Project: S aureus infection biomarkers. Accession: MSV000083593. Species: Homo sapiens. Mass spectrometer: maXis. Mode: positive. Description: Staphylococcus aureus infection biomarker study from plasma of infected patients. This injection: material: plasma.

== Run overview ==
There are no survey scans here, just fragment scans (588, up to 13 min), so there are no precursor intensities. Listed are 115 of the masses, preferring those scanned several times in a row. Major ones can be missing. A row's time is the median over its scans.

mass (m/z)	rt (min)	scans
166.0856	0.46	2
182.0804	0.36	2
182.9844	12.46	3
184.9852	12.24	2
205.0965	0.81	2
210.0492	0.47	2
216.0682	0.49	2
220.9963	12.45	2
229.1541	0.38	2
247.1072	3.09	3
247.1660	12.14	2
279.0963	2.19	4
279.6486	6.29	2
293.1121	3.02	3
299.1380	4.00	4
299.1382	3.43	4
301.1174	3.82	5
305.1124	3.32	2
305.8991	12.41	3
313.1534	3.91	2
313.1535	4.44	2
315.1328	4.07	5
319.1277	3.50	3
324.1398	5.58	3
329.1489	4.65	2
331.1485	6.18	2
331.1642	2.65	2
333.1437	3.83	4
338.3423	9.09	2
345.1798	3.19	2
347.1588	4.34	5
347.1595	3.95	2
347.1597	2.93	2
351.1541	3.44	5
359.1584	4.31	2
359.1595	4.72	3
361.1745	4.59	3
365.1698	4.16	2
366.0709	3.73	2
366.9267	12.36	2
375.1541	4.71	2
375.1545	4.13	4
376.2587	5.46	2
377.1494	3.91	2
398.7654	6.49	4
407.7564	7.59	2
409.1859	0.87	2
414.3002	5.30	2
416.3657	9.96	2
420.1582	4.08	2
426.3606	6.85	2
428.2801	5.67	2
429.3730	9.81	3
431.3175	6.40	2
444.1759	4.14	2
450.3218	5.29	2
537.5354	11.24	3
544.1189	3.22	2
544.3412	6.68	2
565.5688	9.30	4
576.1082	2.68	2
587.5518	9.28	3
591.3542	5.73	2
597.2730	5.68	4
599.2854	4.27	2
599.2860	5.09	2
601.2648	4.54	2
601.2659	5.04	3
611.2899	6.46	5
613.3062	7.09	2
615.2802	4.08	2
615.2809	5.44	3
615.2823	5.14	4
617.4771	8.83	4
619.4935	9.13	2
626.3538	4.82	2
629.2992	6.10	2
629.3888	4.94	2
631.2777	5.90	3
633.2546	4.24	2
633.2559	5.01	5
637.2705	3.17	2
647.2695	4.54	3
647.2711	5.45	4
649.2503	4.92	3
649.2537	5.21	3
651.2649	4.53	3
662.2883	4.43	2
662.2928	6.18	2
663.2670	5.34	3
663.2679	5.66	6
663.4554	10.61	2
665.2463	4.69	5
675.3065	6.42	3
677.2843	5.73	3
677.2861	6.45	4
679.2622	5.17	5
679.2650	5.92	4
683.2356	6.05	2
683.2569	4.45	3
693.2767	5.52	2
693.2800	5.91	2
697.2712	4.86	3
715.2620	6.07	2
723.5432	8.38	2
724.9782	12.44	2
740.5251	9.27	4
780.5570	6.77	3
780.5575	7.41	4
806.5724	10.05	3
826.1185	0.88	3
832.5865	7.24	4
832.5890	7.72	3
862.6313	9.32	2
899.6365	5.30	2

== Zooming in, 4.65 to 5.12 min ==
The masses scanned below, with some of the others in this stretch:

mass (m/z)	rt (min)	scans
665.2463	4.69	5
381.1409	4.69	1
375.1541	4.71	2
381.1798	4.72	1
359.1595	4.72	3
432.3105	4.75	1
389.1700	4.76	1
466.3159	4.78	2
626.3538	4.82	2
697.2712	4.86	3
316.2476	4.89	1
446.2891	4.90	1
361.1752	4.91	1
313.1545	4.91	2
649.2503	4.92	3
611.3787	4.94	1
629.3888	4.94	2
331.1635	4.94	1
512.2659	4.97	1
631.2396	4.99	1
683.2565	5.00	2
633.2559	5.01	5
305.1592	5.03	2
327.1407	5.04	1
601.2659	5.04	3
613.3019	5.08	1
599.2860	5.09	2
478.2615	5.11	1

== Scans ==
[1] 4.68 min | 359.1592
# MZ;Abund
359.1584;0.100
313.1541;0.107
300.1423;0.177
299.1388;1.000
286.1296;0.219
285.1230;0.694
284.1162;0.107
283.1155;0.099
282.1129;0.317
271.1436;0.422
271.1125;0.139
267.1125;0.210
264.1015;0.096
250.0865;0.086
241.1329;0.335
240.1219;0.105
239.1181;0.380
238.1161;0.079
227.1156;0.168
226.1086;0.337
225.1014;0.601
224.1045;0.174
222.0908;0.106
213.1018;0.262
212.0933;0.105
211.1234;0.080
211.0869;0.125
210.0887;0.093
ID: Likely formula C19H22N2O5 ([M+H]+, ion C19H23N2O5+).
Peak assignments: 359.1584 precursor; 313.1541 C18H21N2O3+ (loss of CH2O2); 299.1388 C17H19N2O3+ (loss of C2H4O2); 285.1230 C16H17N2O3+ (loss of C3H6O2); 282.1129 C17H16NO3+ (loss of C2H7NO2); 271.1436 C16H19N2O2+ (loss of C3H4O3); 267.1125 C16H15N2O2+ (loss of C3H8O3); 264.1015 C17H14NO2+; 250.0865 C16H12NO2+; 241.1329 C15H17N2O+; 239.1181 C15H15N2O+; 227.1156 C14H15N2O+; 226.1086 C11H16NO4+; 225.1014 C14H13N2O+; 224.1045 C15H14NO+; 222.0908 C15H12NO+; 213.1018 C13H13N2O+; 211.1234 C14H15N2+; 211.0869 C13H11N2O+

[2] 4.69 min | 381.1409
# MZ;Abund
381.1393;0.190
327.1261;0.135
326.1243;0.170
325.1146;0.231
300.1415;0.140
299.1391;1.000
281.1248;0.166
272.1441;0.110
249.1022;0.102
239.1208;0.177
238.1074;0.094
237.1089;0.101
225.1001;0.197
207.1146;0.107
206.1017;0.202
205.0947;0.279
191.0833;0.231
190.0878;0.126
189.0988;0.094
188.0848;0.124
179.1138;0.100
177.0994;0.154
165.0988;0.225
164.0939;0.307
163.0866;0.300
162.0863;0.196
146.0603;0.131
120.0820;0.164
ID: Comes out with scan 1, and together they fit one molecule, C19H22N2O5, as [M+H]+ there and [M+Na]+ here. That would make the ion C19H22N2NaO5+.
Peak assignments: 381.1393 precursor; 249.1022 C16H13N2O+; 238.1074 C12H16NO4+; 206.1017 C8H16NO5+; 190.0878 C11H12NO2+; 189.0988 C9H14N2NaO+; 179.1138 C8H16N2NaO+; 177.0994 C8H14N2NaO+; 165.0988 C7H14N2NaO+; 163.0866 C9H11N2O+; 146.0603 C9H8NO+; 120.0820 C8H10N+

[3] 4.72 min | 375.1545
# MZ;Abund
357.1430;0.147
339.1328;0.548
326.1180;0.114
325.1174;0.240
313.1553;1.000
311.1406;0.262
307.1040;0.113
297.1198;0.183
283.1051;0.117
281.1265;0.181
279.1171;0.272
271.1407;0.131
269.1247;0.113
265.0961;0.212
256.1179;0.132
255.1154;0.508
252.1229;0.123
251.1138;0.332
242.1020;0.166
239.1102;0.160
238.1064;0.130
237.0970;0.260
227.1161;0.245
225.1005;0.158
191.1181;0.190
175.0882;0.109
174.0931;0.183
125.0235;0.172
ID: Best ion formula, uncertain: C19H23N2O6+.
Peak assignments: 357.1430 C19H21N2O5+ (loss of H2O); 339.1328 C19H19N2O4+ (loss of 2 H2O); 325.1174 C18H17N2O4+; 313.1553 C18H21N2O3+ (loss of CH2O3); 311.1406 C18H19N2O3+ (loss of CH2O2 + H2O); 283.1051 C16H15N2O3+ (loss of C3H8O3); 281.1265 C17H17N2O2+ (loss of C2H6O4); 265.0961 C16H13N2O2+; 252.1229 C13H18NO4+; 242.1020 C11H16NO5+; 238.1064 C12H16NO4+; 227.1161 C14H15N2O+; 225.1005 C14H13N2O+; 191.1181 C11H15N2O+; 175.0882 C10H11N2O+; 125.0235 C6H5O3+

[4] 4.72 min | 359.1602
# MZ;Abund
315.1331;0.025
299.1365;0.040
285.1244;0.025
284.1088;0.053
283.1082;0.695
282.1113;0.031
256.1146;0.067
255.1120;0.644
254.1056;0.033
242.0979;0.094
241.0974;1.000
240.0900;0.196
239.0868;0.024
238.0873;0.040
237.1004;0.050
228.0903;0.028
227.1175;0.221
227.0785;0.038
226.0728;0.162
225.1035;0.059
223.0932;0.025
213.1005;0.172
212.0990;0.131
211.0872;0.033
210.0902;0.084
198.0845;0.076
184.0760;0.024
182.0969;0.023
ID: Best ion formula, uncertain: C19H23N2O5+.
Chance of each structure for C19H22N2O5 [M+H]+: C=CCOC(=O)C1C(c2cccc(OC)c2)c2c([nH][nH]c2=O)CC1(C)O 0.34; something else 0.66
Peak assignments: 283.1082 C16H15N2O3+ (loss of C3H8O2); 255.1120 C15H15N2O2+; 241.0974 C14H13N2O2+; 238.0873 C15H12NO2+; 237.1004 C15H13N2O+; 227.1175 C14H15N2O+; 225.1035 C14H13N2O+; 213.1005 C13H13N2O+; 210.0902 C14H12NO+

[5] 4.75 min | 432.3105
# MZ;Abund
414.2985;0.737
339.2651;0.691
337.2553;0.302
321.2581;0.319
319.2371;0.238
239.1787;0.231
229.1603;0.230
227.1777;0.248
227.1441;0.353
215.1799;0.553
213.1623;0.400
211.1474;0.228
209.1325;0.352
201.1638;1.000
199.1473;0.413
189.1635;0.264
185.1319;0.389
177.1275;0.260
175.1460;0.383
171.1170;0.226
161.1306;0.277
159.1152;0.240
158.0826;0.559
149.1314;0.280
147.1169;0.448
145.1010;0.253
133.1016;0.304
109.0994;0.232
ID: Composition C26H42NO4+; not identified further. Class: Steroids and steroid derivatives.
Peak assignments: 414.2985 C26H40NO3+ (loss of H2O); 339.2651 C24H35O+ (loss of C2H7NO3); 337.2553 C24H33O+; 321.2581 C24H33+; 239.1787 C18H23+; 229.1603 C16H21O+; 227.1777 C17H23+; 227.1441 C16H19O+; 215.1799 C16H23+; 213.1623 C16H21+; 211.1474 C16H19+; 209.1325 C16H17+; 201.1638 C15H21+; 199.1473 C15H19+; 189.1635 C14H21+; 185.1319 C14H17+; 177.1275 C12H17O+; 175.1460 C13H19+; 171.1170 C13H15+; 161.1306 C12H17+; 159.1152 C12H15+; 158.0826 C7H12NO3+; 149.1314 C11H17+; 147.1169 C11H15+; 145.1010 C11H13+; 133.1016 C10H13+; 109.0994 C8H13+

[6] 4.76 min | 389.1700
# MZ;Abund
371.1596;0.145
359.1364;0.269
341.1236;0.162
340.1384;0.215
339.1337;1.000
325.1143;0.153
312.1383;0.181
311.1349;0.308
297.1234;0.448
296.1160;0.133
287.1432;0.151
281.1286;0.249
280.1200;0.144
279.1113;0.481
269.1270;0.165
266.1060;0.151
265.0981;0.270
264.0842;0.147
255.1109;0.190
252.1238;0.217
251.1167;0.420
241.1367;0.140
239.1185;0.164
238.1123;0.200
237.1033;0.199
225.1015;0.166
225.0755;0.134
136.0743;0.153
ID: Best ion formula, uncertain: C20H25N2O6+.
Peak assignments: 371.1596 C20H23N2O5+ (loss of H2O); 339.1337 C19H19N2O4+; 325.1143 C18H17N2O4+; 297.1234 C17H17N2O3+ (loss of C3H8O3); 281.1286 C17H17N2O2+; 279.1113 C17H15N2O2+; 269.1270 C16H17N2O2+; 264.0842 C13H14NO5+; 255.1109 C15H15N2O2+; 252.1238 C13H18NO4+; 251.1167 C16H15N2O+; 239.1185 C15H15N2O+; 237.1033 C15H13N2O+; 225.1015 C14H13N2O+; 225.0755 C11H13O5+; 136.0743 C8H10NO+

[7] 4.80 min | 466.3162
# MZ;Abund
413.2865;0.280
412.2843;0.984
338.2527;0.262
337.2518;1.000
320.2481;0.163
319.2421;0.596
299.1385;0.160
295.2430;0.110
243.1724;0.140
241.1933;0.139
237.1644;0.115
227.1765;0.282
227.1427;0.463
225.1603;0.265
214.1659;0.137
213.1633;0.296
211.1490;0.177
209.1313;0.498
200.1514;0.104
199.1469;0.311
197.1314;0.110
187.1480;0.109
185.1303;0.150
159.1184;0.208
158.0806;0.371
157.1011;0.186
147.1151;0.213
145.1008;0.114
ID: Level 3: C26H43NO6 | [M+H]+ | glycocholic acid or isomer | OC1CC2CC(O)CCC2(C)C2CC(O)C3(C)C(C(C)CCC(=O)NCC(=O)O)CCC3C12.
Peak assignments: 412.2843 C26H38NO3+ (loss of 3 H2O); 337.2518 C24H33O+; 319.2421 C24H31+; 243.1724 C17H23O+; 241.1933 C18H25+; 237.1644 C18H21+; 227.1765 C17H23+; 227.1427 C16H19O+; 213.1633 C16H21+; 211.1490 C16H19+; 209.1313 C16H17+; 199.1469 C15H19+; 197.1314 C15H17+; 187.1480 C14H19+; 185.1303 C14H17+; 158.0806 C7H12NO3+; 157.1011 C12H13+; 147.1151 C11H15+; 145.1008 C11H13+

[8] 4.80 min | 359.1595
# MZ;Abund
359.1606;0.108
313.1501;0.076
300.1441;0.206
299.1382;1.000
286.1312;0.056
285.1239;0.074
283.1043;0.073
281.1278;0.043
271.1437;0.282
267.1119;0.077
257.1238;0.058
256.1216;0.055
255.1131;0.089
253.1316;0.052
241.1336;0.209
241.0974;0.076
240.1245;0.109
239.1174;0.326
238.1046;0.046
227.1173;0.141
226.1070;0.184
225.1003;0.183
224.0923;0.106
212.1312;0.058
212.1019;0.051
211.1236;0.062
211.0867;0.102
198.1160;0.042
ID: Likely formula C19H22N2O5 ([M+H]+, ion C19H23N2O5+).
Peak assignments: 359.1606 precursor; 313.1501 C18H21N2O3+ (loss of CH2O2); 299.1382 C17H19N2O3+ (loss of C2H4O2); 285.1239 C16H17N2O3+ (loss of C3H6O2); 283.1043 C16H15N2O3+ (loss of C3H8O2); 281.1278 C17H17N2O2+ (loss of C2H6O3); 271.1437 C16H19N2O2+ (loss of C3H4O3); 267.1119 C16H15N2O2+ (loss of C3H8O3); 255.1131 C15H15N2O2+; 253.1316 C16H17N2O+; 241.1336 C15H17N2O+; 241.0974 C14H13N2O2+; 239.1174 C15H15N2O+; 238.1046 C12H16NO4+; 227.1173 C14H15N2O+; 226.1070 C11H16NO4+; 225.1003 C14H13N2O+; 224.0923 C11H14NO4+; 211.1236 C14H15N2+; 211.0867 C13H11N2O+

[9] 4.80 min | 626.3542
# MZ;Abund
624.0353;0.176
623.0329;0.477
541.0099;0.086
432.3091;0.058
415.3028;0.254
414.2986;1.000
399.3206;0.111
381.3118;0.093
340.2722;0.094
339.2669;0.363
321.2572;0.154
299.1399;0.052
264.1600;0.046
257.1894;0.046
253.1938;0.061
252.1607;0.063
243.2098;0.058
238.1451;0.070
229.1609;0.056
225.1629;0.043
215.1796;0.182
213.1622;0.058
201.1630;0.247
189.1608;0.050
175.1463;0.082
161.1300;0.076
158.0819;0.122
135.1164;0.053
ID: Likely formula C32H51NO11 ([M+H]+, ion C32H52NO11+).
Chance of each structure for C32H51NO11 [M+H]+: Glycochenodeoxycholic acid 3-glucuronide, CC(CCC(=O)NCC(=O)O)C1CCC2C3C(O)CC4CC(OC5OC(C(=O)O)C(O)C(O)C5O)CCC4(C)C3CCC12C 0.23; CC(CCC(=O)NCC(=O)O)C1CCC2C3CCC4CC(OC5OC(C(=O)O)C(O)C(O)C5O)CCC4(C)C3CC(O)C12C (in silico) 0.13; something else 0.64
Peak assignments: 432.3091 C26H42NO4+; 414.2986 C26H40NO3+; 399.3206 C27H43O2+; 381.3118 C27H41O+; 339.2669 C24H35O+; 321.2572 C24H33+; 299.1399 C22H19O+; 264.1600 C15H22NO3+; 257.1894 C18H25O+; 253.1938 C19H25+; 252.1607 C14H22NO3+; 243.2098 C18H27+; 238.1451 C13H20NO3+; 225.1629 C17H21+; 215.1796 C16H23+; 213.1622 C16H21+; 201.1630 C15H21+; 175.1463 C13H19+; 158.0819 C7H12NO3+; 135.1164 C10H15+

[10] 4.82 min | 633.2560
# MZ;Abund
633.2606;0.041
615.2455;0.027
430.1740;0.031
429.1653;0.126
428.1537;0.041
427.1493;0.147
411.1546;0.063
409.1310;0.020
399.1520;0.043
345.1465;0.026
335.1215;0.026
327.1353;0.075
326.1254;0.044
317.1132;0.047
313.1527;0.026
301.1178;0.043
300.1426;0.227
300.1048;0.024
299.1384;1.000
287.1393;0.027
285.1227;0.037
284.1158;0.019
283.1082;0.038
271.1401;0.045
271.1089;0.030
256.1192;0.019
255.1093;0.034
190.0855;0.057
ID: Ranked ion formulas (unconfirmed): C33H37N4O9+, score 0.11. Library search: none.

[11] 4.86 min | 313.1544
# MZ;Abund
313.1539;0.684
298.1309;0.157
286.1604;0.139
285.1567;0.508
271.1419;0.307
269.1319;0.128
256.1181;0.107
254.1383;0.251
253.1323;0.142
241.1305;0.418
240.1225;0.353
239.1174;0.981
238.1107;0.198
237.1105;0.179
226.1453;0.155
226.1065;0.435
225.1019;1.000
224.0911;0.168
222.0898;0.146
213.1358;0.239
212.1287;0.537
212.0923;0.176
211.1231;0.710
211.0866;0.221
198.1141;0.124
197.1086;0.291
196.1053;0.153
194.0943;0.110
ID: Likely formula C18H20N2O3 ([M+H]+, ion C18H21N2O3+).
Peak assignments: 313.1539 precursor; 285.1567 C17H21N2O2+ (loss of CO); 271.1419 C16H19N2O2+ (loss of C2H2O); 253.1323 C16H17N2O+ (loss of C2H4O2); 241.1305 C15H17N2O+ (loss of C3H4O2); 239.1174 C15H15N2O+ (loss of C3H6O2); 225.1019 C14H13N2O+ (loss of C4H8O2); 222.0898 C15H12NO+ (loss of C3H9NO2); 211.1231 C14H15N2+; 211.0866 C13H11N2O+; 197.1086 C13H13N2+; 194.0943 C14H12N+

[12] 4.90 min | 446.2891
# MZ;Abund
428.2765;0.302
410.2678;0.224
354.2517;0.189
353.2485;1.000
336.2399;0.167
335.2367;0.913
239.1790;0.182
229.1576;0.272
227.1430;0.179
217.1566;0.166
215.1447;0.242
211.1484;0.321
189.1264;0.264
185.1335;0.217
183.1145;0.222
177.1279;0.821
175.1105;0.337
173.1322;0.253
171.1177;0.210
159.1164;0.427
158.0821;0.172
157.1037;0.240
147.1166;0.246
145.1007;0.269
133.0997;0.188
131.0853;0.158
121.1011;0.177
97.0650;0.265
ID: Composition C26H40NO5+; not identified further.
Chance of each structure for C26H39NO5 [M+H]+: CC(CCC(=O)NCC(=O)O)C1CCC2C3C(=O)C=C4CC(O)CCC4(C)C3CCC12C 0.14; something else 0.86
Peak assignments: 428.2765 C26H38NO4+ (loss of H2O); 410.2678 C26H36NO3+ (loss of 2 H2O); 353.2485 C24H33O2+ (loss of C2H7NO3); 335.2367 C24H31O+; 239.1790 C18H23+; 229.1576 C16H21O+; 227.1430 C16H19O+; 217.1566 C15H21O+; 215.1447 C15H19O+; 211.1484 C16H19+; 189.1264 C13H17O+; 185.1335 C14H17+; 183.1145 C14H15+; 177.1279 C12H17O+; 175.1105 C12H15O+; 173.1322 C13H17+; 171.1177 C13H15+; 159.1164 C12H15+; 158.0821 C7H12NO3+; 147.1166 C11H15+; 145.1007 C11H13+; 133.0997 C10H13+; 131.0853 C10H11+; 121.1011 C9H13+; 97.0650 C6H9O+

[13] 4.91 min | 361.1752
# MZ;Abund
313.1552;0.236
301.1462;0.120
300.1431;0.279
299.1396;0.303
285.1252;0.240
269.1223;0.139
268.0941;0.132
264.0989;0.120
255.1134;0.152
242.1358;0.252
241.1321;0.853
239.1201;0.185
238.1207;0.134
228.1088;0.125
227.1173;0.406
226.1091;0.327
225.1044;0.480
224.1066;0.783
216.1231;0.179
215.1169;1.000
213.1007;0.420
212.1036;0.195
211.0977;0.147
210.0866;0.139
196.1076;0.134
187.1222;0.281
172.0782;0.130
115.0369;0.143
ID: Best ion formula, uncertain: C19H25N2O5+. This scan alone may not settle the call.
Peak assignments: 313.1552 C18H21N2O3+ (loss of CH4O2); 299.1396 C17H19N2O3+ (loss of C2H6O2); 285.1252 C16H17N2O3+ (loss of C3H8O2); 268.0941 C16H14NO3+; 255.1134 C15H15N2O2+; 241.1321 C15H17N2O+; 238.1207 C16H16NO+; 227.1173 C14H15N2O+; 224.1066 C15H14NO+; 215.1169 C13H15N2O+; 213.1007 C13H13N2O+; 211.0977 C11H15O4+; 187.1222 C12H15N2+; 115.0369 C5H7O3+

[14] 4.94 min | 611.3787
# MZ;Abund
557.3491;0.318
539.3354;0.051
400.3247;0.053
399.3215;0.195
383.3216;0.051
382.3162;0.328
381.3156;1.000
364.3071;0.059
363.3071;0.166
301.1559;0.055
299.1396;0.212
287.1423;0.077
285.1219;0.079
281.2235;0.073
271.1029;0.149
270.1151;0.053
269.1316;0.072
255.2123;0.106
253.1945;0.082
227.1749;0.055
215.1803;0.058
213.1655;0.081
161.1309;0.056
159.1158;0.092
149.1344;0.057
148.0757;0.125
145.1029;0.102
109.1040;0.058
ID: Composition C33H55O10+; not identified further.
Peak assignments: 557.3491 C33H49O7+ (loss of 3 H2O); 539.3354 C33H47O6+; 399.3215 C27H43O2+; 381.3156 C27H41O+; 363.3071 C20H43O5+; 301.1559 C22H21O+; 299.1396 C22H19O+; 287.1423 C21H19O+; 281.2235 C21H29+; 271.1029 C9H19O9+; 269.1316 C21H17+; 255.2123 C19H27+; 253.1945 C19H25+; 215.1803 C16H23+; 213.1655 C16H21+; 161.1309 C12H17+; 159.1158 C12H15+

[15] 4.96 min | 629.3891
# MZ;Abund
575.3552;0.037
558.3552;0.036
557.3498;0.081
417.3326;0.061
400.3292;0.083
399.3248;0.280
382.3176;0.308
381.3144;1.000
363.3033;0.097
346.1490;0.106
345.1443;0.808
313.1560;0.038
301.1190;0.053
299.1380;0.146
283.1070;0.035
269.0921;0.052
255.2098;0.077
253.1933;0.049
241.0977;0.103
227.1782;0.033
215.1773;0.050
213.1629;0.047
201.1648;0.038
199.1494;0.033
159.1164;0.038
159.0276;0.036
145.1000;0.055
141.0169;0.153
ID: Likely formula C33H56O11 ([M+H]+, ion C33H57O11+). Some main peaks are unassigned, so the spectrum may be mixed.

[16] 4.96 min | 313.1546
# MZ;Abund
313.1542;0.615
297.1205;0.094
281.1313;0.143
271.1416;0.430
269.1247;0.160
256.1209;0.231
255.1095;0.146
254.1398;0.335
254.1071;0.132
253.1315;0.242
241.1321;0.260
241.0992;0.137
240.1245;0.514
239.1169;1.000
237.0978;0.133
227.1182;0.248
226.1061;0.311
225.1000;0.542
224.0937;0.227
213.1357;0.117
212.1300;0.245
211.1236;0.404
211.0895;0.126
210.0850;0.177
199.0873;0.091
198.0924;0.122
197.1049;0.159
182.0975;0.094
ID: Likely formula C18H20N2O3 ([M+H]+, ion C18H21N2O3+).
Peak assignments: 313.1542 precursor; 297.1205 C17H17N2O3+ (loss of CH4); 271.1416 C16H19N2O2+ (loss of C2H2O); 269.1247 C16H17N2O2+ (loss of C2H4O); 255.1095 C15H15N2O2+ (loss of C3H6O); 253.1315 C16H17N2O+ (loss of C2H4O2); 241.1321 C15H17N2O+ (loss of C3H4O2); 241.0992 C14H13N2O2+ (loss of C4H8O); 239.1169 C15H15N2O+ (loss of C3H6O2); 227.1182 C14H15N2O+ (loss of C4H6O2); 225.1000 C14H13N2O+ (loss of C4H8O2); 211.1236 C14H15N2+; 199.0873 C12H11N2O+; 198.0924 C13H12NO+; 197.1049 C13H13N2+; 182.0975 C13H12N+

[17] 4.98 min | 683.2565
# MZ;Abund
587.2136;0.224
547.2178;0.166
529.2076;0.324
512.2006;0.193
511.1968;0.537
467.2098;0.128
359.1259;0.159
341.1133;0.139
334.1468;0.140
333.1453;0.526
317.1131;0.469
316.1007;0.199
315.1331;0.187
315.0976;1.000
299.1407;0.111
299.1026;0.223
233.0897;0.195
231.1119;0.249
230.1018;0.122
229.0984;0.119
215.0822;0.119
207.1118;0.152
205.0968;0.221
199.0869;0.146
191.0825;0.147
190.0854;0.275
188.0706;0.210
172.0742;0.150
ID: Best ion formula, uncertain: C33H39N4O12+.
Peak assignments: 315.1331 C17H19N2O4+; 231.1119 C13H15N2O2+; 230.1018 C10H16NO5+; 215.0822 C12H11N2O2+; 207.1118 C11H15N2O2+; 205.0968 C11H13N2O2+; 199.0869 C12H11N2O+; 191.0825 C10H11N2O2+; 190.0854 C11H12NO2+; 188.0706 C11H10NO2+; 172.0742 C11H10NO+

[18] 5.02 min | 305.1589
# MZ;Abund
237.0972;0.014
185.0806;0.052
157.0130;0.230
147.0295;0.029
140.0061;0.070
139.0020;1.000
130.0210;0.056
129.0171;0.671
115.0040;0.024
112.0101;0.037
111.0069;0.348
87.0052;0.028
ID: Likely formula C14H24O7 ([M+H]+, ion C14H25O7+).
Chance of each structure for C14H24O7 [M+H]+: CCCCOC(=O)CC(O)(CC(=O)OCC)C(=O)OCC 0.06; 5-butoxy-3-butoxycarbonyl-3-hydroxy-5-oxopentanoic acid, CCCCOC(=O)CC(O)(CC(=O)O)C(=O)OCCCC 0.05; 1,3-Dibutyl citrate, CCCCOC(=O)CC(O)(CC(=O)OCCCC)C(=O)O 0.05; something else 0.84
Peak assignments: 185.0806 C9H13O4+; 157.0130 C6H5O5+; 129.0171 C5H5O4+; 111.0069 C5H3O3+

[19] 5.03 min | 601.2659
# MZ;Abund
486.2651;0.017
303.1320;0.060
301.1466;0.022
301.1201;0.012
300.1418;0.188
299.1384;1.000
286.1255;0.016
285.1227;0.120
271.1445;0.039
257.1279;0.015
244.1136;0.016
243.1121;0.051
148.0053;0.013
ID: Composition C33H37N4O7+; not identified further. Class: Tetrapyrroles and derivatives.
Peak assignments: 299.1384 C17H19N2O3+; 285.1227 C16H17N2O3+; 243.1121 C14H15N2O2+

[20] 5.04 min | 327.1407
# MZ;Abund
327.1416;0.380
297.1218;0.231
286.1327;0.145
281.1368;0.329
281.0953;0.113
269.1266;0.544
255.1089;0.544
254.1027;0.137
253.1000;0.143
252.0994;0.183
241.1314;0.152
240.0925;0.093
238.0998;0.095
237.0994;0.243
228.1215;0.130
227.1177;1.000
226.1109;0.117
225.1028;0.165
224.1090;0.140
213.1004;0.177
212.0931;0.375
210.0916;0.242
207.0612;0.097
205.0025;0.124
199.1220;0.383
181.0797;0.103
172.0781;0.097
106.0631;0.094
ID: Appears at about the same time as scan 18, and the two masses fit one molecule, C14H24O7, as [M+H]+ there and [M+Na]+ here. So this ion is probably C14H24NaO7+.

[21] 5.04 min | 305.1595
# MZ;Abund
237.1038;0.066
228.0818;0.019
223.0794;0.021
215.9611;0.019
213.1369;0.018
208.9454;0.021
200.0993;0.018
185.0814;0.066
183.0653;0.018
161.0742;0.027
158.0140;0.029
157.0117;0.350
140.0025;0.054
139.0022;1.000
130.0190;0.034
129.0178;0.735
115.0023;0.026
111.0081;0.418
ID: Likely formula C14H24O7 ([M+H]+, ion C14H25O7+).
Chance of each structure for C14H24O7 [M+H]+: CCCCOC(=O)CC(O)(CC(=O)OCC)C(=O)OCC 0.06; 5-butoxy-3-butoxycarbonyl-3-hydroxy-5-oxopentanoic acid, CCCCOC(=O)CC(O)(CC(=O)O)C(=O)OCCCC 0.05; 1,3-Dibutyl citrate, CCCCOC(=O)CC(O)(CC(=O)OCCCC)C(=O)O 0.05; something else 0.84
Peak assignments: 185.0814 C9H13O4+; 157.0117 C6H5O5+; 129.0178 C5H5O4+; 111.0081 C5H3O3+

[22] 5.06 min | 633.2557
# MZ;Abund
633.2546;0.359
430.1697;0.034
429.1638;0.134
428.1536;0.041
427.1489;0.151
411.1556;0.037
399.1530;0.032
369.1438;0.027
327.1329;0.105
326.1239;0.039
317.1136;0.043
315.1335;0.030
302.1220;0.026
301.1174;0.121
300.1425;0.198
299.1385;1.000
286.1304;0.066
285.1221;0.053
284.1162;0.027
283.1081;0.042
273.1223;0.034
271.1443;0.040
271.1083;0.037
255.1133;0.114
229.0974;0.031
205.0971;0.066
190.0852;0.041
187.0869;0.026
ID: Best ion formula, uncertain: C33H37N4O9+.
Peak assignments: 633.2546 precursor; 327.1329 C18H19N2O4+; 301.1174 C16H17N2O4+; 299.1385 C17H19N2O3+; 285.1221 C16H17N2O3+; 205.0971 C11H13N2O2+; 190.0852 C11H12NO2+

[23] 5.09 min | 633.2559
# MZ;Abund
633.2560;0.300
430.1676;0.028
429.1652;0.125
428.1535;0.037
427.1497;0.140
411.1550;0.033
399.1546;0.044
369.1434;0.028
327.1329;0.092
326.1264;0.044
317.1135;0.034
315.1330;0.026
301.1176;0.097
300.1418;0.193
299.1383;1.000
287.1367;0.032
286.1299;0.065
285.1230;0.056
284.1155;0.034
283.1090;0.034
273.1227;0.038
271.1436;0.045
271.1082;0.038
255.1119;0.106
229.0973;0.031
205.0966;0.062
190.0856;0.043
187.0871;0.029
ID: Best ion formula, uncertain: C33H37N4O9+.
Peak assignments: 633.2560 precursor; 326.1264 C21H16N3O+; 301.1176 C16H17N2O4+; 299.1383 C17H19N2O3+; 285.1230 C16H17N2O3+; 271.1436 C16H19N2O2+; 255.1119 C15H15N2O2+; 205.0966 C11H13N2O2+; 190.0856 C11H12NO2+

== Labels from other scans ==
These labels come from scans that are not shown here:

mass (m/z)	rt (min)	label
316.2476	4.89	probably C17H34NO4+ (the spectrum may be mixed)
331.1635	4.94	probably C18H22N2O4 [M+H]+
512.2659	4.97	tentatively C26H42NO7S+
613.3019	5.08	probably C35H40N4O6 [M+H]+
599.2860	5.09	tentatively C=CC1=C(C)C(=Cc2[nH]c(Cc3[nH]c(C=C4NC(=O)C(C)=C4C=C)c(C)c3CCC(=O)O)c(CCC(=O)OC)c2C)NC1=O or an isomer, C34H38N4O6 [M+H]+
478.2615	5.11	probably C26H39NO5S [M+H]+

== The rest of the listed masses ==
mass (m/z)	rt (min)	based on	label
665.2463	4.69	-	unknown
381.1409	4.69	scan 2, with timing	probably [M+Na]+ of the molecule that gives 359.1595 (C19H22N2O5)
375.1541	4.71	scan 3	tentatively C19H23N2O6+
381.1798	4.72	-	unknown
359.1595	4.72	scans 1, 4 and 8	probably C19H22N2O5 [M+H]+
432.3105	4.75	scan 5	C26H42NO4+
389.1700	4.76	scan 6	tentatively C20H25N2O6+
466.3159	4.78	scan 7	tentatively glycocholic acid or an isomer, C26H43NO6 [M+H]+
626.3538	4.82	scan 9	probably C32H51NO11 [M+H]+
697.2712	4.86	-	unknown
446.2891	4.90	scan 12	C26H40NO5+
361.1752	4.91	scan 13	tentatively C19H25N2O5+
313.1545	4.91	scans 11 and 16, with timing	probably [M+H-H2O]+ of the molecule that gives 331.1635 (C18H22N2O4)
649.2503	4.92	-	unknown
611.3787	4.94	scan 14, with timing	probably [M+H-H2O]+ of the molecule that gives 629.3888 (C33H56O11)
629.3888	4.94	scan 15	probably C33H56O11 [M+H]+ (the spectrum may be mixed)
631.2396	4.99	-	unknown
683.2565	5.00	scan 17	tentatively C33H39N4O12+
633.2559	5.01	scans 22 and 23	tentatively C33H37N4O9+
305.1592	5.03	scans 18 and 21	probably C14H24O7 [M+H]+
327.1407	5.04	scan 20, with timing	probably [M+Na]+ of the molecule that gives 305.1592 (C14H24O7)
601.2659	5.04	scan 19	C33H37N4O7+

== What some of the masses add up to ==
- At 4.72 min, 2 masses probably come from one molecule, C19H22N2O5: 359.1595 [M+H]+ and 381.1409 [M+Na]+.
- At 4.94 min, 2 masses probably come from one molecule, C33H56O11: 629.3888 [M+H]+ and 611.3787 [M+H-H2O]+.
- At 4.94 min, 2 masses probably come from one molecule, C18H22N2O4: 331.1635 [M+H]+ and 313.1545 [M+H-H2O]+.
- At 5.03 min, 2 masses probably come from one molecule, C14H24O7: 305.1592 [M+H]+ and 327.1407 [M+Na]+.